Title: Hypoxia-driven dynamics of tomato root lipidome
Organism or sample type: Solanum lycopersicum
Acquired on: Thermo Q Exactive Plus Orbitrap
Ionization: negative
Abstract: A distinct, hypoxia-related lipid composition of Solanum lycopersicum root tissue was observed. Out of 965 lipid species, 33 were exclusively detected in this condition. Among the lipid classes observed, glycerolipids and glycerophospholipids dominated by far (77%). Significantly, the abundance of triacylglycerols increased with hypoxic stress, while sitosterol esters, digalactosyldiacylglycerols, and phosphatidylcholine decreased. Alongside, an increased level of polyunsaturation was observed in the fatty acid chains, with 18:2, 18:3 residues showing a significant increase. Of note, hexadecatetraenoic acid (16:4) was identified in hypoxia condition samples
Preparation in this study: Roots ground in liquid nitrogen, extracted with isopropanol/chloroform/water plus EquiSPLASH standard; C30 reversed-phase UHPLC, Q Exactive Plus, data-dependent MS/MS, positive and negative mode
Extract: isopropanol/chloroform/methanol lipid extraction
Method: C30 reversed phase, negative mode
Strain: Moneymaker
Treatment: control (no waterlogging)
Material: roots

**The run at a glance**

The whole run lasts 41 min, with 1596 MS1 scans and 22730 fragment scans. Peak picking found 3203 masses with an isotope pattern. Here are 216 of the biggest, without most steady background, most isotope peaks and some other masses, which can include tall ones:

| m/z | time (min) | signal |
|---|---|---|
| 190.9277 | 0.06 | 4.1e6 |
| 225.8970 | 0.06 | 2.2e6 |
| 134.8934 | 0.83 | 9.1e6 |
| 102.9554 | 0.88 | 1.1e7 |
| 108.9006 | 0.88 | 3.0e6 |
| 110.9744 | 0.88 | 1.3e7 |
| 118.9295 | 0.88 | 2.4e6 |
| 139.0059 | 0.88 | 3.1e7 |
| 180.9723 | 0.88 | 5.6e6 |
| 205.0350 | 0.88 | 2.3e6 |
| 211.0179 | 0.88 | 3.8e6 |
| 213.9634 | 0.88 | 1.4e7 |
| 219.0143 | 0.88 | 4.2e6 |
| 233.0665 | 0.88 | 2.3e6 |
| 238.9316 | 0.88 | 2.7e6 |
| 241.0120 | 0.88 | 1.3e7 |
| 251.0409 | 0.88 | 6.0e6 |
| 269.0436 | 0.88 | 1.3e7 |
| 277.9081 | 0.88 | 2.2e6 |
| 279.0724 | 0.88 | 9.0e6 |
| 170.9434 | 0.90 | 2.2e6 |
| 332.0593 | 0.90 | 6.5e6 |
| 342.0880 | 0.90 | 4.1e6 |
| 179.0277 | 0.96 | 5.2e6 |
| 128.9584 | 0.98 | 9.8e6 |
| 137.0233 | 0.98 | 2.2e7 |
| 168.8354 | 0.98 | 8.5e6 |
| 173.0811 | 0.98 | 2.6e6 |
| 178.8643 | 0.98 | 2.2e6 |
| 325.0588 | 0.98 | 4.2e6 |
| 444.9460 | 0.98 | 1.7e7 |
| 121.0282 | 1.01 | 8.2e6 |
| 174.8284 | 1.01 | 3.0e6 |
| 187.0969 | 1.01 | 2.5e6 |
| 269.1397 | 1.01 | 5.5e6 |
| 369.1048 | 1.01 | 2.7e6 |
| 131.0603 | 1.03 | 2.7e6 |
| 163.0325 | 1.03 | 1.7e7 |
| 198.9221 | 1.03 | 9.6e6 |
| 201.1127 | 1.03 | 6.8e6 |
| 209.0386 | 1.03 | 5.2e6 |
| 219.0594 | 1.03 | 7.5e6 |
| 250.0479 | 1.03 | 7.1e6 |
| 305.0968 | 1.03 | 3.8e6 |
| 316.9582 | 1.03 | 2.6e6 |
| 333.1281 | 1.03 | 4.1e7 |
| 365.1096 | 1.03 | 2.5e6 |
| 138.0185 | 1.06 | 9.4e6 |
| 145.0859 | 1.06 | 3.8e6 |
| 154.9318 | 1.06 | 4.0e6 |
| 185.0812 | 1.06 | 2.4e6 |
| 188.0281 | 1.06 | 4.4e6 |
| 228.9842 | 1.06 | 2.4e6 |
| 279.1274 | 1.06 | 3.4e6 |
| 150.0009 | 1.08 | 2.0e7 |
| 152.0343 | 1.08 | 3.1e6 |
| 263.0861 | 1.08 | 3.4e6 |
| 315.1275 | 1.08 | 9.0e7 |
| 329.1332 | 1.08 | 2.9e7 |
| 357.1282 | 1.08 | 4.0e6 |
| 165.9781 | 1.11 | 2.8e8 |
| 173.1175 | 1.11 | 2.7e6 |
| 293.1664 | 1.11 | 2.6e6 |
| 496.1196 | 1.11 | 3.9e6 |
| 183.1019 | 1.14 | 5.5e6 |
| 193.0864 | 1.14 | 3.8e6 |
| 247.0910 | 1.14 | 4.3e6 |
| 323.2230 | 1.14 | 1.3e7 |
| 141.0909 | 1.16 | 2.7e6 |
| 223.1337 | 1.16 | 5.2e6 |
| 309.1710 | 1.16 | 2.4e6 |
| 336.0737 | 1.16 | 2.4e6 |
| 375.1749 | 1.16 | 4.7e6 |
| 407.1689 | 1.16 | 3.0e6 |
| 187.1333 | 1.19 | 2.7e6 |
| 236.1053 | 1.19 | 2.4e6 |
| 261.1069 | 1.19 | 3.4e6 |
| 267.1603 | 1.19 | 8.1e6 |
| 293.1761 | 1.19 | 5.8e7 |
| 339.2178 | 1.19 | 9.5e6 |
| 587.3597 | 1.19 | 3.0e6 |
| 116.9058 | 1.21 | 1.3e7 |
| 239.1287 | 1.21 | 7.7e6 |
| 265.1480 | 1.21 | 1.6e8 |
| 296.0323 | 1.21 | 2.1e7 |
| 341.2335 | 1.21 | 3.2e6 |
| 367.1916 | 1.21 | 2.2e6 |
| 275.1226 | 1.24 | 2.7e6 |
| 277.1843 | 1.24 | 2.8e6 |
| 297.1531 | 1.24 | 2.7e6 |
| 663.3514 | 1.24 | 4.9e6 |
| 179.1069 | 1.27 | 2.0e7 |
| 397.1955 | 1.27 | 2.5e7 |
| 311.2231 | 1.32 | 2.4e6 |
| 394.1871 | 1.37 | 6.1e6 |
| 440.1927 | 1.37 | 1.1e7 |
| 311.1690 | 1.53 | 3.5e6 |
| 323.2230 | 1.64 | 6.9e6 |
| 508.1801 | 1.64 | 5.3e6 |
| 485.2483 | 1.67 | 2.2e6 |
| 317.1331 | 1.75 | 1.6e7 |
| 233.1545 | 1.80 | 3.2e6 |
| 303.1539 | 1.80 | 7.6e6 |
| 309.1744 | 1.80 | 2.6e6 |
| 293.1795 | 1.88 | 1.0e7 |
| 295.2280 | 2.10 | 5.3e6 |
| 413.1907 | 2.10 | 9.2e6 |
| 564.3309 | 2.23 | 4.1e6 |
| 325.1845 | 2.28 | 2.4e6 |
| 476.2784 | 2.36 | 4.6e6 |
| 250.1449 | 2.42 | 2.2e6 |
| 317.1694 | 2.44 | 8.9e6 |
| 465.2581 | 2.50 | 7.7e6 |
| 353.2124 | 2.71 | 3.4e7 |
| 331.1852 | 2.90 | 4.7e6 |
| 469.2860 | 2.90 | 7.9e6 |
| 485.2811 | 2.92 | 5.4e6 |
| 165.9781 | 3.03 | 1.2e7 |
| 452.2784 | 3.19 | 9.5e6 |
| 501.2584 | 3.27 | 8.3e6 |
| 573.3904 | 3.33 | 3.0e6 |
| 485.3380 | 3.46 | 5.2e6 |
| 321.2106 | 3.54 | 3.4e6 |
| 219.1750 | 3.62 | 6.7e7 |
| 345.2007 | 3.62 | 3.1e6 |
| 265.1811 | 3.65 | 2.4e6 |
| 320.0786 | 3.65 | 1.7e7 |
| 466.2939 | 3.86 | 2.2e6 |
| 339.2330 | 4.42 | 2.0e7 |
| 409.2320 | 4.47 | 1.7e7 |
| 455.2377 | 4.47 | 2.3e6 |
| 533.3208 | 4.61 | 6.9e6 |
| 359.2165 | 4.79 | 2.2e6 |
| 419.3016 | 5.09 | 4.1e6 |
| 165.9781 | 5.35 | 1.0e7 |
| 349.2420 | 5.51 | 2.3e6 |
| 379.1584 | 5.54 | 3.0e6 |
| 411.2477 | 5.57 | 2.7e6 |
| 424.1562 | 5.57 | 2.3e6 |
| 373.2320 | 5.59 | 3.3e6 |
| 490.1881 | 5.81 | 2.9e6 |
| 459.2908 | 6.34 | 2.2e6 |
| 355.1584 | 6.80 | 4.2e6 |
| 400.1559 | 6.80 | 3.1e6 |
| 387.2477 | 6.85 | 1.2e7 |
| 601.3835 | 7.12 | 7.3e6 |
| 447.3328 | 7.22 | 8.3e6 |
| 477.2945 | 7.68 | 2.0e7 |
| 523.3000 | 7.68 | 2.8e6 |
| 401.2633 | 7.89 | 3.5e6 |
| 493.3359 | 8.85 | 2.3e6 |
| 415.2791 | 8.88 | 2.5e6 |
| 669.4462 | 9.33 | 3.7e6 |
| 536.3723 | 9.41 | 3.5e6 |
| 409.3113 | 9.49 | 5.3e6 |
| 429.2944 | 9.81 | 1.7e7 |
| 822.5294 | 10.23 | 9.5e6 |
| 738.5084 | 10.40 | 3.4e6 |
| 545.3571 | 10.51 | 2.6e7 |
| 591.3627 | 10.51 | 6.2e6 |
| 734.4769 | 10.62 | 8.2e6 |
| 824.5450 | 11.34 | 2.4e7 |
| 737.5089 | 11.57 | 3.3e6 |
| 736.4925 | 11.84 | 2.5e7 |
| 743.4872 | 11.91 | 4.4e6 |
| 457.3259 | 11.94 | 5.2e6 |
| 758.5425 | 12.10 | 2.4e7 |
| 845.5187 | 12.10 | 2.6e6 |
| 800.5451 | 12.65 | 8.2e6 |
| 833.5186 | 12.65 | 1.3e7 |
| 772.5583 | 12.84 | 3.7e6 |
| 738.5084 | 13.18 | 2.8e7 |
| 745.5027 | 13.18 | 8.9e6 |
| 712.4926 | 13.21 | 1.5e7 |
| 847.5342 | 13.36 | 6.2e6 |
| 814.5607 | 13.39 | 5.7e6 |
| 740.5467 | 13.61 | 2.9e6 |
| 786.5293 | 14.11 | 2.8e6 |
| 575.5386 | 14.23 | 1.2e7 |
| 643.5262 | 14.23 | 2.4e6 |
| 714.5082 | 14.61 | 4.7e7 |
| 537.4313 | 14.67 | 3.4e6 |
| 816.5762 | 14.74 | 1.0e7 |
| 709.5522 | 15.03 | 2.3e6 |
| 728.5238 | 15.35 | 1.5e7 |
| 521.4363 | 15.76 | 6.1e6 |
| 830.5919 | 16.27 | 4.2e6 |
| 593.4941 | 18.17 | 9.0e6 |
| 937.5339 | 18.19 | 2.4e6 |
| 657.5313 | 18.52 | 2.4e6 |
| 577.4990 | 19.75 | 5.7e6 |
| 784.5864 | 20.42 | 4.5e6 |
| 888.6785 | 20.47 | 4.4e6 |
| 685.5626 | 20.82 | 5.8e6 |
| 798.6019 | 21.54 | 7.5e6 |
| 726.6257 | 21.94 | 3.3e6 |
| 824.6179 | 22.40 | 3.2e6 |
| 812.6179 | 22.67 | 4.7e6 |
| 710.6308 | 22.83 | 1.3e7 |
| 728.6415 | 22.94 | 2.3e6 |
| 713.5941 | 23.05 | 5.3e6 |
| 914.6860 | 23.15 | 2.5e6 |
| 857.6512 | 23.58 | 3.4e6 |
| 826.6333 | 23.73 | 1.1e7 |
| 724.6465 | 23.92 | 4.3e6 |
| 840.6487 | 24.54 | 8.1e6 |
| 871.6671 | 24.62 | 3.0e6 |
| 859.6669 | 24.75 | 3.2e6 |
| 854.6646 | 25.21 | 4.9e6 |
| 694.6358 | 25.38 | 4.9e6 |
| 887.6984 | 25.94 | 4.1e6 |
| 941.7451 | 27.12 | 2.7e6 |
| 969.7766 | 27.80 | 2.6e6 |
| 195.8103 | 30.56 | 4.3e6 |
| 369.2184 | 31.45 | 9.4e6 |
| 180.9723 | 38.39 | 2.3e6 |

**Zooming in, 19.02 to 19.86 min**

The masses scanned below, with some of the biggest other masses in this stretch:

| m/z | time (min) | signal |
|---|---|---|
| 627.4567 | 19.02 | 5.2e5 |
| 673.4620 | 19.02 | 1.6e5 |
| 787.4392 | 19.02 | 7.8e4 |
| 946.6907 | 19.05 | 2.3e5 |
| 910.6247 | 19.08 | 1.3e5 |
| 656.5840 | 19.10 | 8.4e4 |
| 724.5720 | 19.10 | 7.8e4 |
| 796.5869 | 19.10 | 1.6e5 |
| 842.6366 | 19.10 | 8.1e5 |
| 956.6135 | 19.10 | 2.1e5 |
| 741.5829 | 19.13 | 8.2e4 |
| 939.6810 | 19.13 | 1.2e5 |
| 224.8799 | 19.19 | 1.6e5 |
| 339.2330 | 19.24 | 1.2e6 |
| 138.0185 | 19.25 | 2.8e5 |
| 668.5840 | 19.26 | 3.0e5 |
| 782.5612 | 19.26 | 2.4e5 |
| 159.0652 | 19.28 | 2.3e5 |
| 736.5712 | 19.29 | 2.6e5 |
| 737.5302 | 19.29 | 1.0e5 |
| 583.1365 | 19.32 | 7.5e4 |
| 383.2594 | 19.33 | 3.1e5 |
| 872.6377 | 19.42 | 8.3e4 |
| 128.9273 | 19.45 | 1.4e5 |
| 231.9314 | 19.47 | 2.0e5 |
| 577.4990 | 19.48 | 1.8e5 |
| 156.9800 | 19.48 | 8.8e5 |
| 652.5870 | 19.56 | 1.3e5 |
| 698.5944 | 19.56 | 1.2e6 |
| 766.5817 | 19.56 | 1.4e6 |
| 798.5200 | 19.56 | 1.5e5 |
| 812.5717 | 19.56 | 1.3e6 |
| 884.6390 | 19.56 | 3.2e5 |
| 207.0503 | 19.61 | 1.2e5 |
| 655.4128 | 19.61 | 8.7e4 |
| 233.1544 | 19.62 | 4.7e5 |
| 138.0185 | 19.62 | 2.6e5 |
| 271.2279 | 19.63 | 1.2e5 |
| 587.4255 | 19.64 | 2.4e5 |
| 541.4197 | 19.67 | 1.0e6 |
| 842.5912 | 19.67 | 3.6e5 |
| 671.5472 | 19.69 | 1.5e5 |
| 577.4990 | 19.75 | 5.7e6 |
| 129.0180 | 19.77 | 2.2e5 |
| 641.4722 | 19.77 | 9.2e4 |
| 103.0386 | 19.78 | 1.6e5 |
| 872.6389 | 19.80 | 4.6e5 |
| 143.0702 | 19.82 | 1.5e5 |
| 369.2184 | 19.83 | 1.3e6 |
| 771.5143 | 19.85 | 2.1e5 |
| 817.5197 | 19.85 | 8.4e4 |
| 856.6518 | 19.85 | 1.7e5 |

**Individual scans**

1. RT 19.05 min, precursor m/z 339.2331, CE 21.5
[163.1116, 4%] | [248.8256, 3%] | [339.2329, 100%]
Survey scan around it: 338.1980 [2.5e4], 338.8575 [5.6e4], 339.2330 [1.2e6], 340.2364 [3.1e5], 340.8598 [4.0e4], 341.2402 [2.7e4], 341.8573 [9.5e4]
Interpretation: Likely 2,2`-Methylenebis(6-tert-butyl-p-cresol), Cc1cc(Cc2cc(C)cc(C(C)(C)C)c2O)c(O)c(C(C)(C)C)c1 (C23H32O2, [M-H]-).

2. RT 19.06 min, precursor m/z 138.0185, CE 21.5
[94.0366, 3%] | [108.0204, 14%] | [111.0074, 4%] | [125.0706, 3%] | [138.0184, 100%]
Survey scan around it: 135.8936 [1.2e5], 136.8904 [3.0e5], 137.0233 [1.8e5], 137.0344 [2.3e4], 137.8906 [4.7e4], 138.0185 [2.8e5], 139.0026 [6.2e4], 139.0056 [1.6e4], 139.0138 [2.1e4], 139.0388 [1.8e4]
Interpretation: Reads as inorganic or metal-containing ion. This scan alone may not settle the call.

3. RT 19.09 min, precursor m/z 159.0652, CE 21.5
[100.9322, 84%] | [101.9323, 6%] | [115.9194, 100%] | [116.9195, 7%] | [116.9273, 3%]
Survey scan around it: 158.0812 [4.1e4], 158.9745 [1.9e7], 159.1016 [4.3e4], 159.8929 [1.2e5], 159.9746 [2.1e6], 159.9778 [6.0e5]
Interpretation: Reads as inorganic or metal-containing ion. The spectrum may be mixed.

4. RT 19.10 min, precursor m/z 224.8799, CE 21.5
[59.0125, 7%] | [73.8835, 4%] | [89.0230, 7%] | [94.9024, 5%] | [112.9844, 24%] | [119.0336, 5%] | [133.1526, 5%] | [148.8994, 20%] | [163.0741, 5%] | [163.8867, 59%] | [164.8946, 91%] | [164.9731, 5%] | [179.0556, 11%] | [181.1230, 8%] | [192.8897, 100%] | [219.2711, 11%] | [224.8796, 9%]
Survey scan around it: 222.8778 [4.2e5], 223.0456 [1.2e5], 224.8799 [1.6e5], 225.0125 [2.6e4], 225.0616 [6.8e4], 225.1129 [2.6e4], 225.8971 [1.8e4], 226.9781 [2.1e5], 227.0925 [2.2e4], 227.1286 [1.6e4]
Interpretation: Reads as inorganic or metal-containing ion.

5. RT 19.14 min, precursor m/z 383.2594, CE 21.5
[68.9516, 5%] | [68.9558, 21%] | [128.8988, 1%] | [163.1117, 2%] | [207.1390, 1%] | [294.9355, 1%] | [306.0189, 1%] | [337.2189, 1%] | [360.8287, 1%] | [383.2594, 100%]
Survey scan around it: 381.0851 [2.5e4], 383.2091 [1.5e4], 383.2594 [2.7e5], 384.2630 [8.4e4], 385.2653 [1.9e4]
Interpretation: Composition C25H35O3-; not identified further. This scan alone may not settle the call.

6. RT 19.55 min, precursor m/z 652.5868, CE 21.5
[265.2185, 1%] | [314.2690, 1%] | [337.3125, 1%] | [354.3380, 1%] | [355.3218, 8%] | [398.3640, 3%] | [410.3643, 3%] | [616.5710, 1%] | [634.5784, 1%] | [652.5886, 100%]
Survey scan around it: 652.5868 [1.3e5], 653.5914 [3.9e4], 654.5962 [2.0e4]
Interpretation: Tentatively the lipid Cer 40:1;O4 (C40H79NO5, [M-H]-).
Peak formulas, by exact mass: m/z 354.3380 C22H44NO2-; m/z 355.3218 C22H43O3-; m/z 398.3640 C24H48NO3-; m/z 410.3643 C25H48NO3-; m/z 634.5784 C40H76NO4- (loss of H2O); m/z 652.5886 C40H78NO5- (precursor)

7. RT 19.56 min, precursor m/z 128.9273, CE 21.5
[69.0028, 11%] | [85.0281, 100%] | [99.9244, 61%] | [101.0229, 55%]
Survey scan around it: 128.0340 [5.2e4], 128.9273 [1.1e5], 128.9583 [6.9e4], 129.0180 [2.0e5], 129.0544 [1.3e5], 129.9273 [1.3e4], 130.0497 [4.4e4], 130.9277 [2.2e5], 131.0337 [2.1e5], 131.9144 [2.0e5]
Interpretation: Reads as inorganic or metal-containing ion. This scan alone may not settle the call. The spectrum may be mixed.

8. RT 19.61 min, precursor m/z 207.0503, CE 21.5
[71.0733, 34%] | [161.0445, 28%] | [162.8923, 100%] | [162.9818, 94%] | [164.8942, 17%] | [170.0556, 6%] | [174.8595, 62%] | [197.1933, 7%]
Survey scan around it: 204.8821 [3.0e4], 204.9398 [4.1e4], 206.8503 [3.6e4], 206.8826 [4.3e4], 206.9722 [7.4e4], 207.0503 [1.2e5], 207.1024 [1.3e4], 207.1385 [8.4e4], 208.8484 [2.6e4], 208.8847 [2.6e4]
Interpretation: Reads as inorganic or metal-containing ion. The spectrum may be mixed.

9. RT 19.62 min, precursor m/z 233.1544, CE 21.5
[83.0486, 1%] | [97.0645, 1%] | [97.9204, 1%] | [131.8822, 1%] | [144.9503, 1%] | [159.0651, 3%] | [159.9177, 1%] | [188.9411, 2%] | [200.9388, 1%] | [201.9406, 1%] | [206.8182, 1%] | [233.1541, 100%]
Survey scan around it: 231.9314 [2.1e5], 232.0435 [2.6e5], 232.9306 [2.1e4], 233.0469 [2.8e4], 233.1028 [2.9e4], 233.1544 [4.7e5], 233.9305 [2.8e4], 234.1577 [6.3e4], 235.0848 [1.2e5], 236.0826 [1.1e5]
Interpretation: Reads as inorganic or metal-containing ion. This scan alone may not settle the call.

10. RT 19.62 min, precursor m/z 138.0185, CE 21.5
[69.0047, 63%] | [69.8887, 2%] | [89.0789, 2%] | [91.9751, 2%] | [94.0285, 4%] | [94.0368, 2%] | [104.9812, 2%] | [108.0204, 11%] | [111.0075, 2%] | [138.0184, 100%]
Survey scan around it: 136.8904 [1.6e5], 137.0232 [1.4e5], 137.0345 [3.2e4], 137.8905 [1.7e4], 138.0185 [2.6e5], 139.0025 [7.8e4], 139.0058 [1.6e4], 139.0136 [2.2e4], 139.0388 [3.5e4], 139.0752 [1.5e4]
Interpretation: Reads as inorganic or metal-containing ion. This scan alone may not settle the call.

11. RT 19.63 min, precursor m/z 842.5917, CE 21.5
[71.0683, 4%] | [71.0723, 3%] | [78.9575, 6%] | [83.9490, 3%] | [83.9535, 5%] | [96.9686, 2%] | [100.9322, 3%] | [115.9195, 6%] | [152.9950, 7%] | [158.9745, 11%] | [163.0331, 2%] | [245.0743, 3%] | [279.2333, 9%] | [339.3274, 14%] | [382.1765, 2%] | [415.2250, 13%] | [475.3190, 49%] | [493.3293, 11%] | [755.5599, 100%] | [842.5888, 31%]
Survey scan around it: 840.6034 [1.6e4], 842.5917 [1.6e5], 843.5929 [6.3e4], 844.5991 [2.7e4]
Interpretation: Composition C46H85NO10P-; not identified further. Class: Glycerophospholipids.
Peak formulas, by exact mass: m/z 152.9950 C3H6O5P-; m/z 279.2333 C18H31O2-; m/z 339.3274 C22H43O2-; m/z 415.2250 C21H36O6P-; m/z 475.3190 C25H48O6P-; m/z 493.3293 C25H50O7P-; m/z 755.5599 C43H80O8P- (loss of C3H5NO2); m/z 842.5888 C46H85NO10P- (precursor)

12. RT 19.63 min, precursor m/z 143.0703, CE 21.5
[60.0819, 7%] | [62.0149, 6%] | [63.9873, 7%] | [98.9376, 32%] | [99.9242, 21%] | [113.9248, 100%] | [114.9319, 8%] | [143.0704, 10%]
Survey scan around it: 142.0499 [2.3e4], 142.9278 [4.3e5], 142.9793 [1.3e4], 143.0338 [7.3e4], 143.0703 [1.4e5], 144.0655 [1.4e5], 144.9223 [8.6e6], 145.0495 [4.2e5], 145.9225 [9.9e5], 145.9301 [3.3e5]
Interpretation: Reads as inorganic or metal-containing ion. The spectrum may be mixed.

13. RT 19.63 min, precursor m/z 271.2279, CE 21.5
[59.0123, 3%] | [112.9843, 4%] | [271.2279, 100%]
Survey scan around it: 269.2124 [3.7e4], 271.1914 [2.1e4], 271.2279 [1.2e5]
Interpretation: Tentative composition C16H31O3-. This scan alone may not settle the call.

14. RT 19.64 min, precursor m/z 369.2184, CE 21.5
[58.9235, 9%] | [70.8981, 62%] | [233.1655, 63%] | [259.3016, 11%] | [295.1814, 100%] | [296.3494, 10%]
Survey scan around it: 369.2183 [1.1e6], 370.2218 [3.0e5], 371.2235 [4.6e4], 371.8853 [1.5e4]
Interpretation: Tentative composition C22H29N2O3-. This scan alone may not settle the call.
Peak formulas, by exact mass: m/z 233.1655 C14H21N2O- (loss of C8H8O2); m/z 295.1814 C19H23N2O- (loss of C3H6O2)

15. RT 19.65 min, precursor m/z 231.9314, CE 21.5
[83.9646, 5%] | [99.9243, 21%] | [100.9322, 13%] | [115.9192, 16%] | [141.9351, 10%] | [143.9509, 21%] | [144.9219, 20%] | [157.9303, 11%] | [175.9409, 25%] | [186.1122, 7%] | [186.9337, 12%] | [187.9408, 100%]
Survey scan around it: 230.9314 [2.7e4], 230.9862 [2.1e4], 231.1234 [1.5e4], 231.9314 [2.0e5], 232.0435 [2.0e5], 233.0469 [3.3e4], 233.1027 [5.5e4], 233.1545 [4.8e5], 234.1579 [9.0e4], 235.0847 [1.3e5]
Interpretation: Reads as inorganic or metal-containing ion.

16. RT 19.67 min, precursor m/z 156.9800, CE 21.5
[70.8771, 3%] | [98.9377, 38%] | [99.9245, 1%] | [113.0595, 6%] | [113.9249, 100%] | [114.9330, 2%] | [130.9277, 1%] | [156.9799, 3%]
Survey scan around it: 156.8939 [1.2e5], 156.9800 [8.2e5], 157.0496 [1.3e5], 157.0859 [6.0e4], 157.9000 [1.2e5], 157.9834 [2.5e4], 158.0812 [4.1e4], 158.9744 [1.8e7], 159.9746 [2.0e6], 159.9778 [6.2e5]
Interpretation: Reads as inorganic or metal-containing ion.

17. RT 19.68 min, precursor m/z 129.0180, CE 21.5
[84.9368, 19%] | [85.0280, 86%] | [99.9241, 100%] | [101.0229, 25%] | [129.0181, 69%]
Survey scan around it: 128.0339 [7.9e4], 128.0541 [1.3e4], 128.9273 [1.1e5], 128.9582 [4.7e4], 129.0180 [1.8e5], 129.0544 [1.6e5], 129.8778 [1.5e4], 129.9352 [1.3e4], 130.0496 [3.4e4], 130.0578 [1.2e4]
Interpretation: Reads as inorganic or metal-containing ion. The spectrum may be mixed.

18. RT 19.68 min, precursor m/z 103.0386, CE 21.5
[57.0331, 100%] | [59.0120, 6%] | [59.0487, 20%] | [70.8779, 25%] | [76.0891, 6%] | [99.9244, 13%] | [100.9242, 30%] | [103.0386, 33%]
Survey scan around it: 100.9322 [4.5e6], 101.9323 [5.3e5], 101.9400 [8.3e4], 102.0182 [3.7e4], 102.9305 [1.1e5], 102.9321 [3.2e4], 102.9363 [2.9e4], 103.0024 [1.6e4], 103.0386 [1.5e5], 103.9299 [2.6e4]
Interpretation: Precursor loses CH2O2 to 57.0331. Formula: undetermined. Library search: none. The spectrum may be mixed.

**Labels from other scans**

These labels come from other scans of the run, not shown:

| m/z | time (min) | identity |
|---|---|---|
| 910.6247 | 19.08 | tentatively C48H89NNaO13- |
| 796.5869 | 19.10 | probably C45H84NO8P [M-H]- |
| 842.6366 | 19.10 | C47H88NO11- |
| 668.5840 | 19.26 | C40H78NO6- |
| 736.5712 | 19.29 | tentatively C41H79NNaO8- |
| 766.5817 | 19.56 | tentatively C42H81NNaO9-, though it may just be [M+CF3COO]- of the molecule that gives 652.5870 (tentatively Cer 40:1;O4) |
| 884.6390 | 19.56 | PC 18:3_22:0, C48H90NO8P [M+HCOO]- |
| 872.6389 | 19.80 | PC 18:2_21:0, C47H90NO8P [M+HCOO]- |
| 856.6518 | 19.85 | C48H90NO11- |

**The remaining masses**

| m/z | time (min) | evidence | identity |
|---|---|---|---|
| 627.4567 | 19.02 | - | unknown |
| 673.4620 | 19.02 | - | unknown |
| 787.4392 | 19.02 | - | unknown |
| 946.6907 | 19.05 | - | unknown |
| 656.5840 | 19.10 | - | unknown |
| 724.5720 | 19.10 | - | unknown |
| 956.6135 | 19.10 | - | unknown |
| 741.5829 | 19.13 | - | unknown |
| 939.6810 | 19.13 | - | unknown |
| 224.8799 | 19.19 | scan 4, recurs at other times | probably an inorganic or metal-containing ion (perhaps background, or a peak's tail) |
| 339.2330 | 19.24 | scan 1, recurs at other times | likely 2,2`-Methylenebis(6-tert-butyl-p-cresol), C23H32O2 [M-H]-, usually a lab contaminant (perhaps background, or a peak's tail) |
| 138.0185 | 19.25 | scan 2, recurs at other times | probably an inorganic or metal-containing ion (perhaps background, or a peak's tail) |
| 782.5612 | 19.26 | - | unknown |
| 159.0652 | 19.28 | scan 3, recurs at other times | probably an inorganic or metal-containing ion (perhaps background, or a peak's tail) |
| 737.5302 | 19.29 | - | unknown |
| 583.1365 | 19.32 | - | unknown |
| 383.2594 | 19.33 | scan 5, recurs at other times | probably C25H35O3- (perhaps background, or a peak's tail) |
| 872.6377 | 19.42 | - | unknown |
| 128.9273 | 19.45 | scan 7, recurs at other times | probably an inorganic or metal-containing ion (perhaps background, or a peak's tail) |
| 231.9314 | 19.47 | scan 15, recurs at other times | probably an inorganic or metal-containing ion (perhaps background, or a peak's tail) |
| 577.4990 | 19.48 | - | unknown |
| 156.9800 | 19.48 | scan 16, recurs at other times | probably an inorganic or metal-containing ion (perhaps background, or a peak's tail) |
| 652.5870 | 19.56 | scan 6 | tentatively Cer 40:1;O4, C40H79NO5 [M-H]- |
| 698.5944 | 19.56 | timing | probably [M+HCOO]- of the molecule that gives 652.5870 (tentatively Cer 40:1;O4) |
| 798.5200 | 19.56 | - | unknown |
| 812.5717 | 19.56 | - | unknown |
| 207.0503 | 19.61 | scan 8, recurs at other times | probably an inorganic or metal-containing ion (perhaps background, or a peak's tail) |
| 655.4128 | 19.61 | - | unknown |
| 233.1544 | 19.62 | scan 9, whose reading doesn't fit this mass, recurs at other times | unknown (perhaps background, or a peak's tail) |
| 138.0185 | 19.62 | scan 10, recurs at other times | probably an inorganic or metal-containing ion (perhaps background, or a peak's tail) |
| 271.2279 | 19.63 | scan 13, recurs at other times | tentatively C16H31O3- (perhaps background, or a peak's tail) |
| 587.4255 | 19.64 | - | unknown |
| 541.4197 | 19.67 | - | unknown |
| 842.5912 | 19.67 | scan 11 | C46H85NO10P- |
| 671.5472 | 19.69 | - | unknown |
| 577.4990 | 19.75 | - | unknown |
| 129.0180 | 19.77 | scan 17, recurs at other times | probably an inorganic or metal-containing ion (perhaps background, or a peak's tail) |
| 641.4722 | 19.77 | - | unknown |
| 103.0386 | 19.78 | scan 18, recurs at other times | unknown (perhaps background, or a peak's tail) |
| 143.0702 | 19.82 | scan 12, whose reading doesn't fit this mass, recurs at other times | unknown (perhaps background, or a peak's tail) |
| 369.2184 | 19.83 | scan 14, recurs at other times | tentatively C22H29N2O3- (perhaps background, or a peak's tail) |
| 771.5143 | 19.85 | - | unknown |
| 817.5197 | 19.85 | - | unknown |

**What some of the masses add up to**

- At 19.56 min, 2 masses probably come from one molecule, tentatively Cer 40:1;O4 (C40H79NO5): 652.5870 [M-H]- and 698.5944 [M+HCOO]-.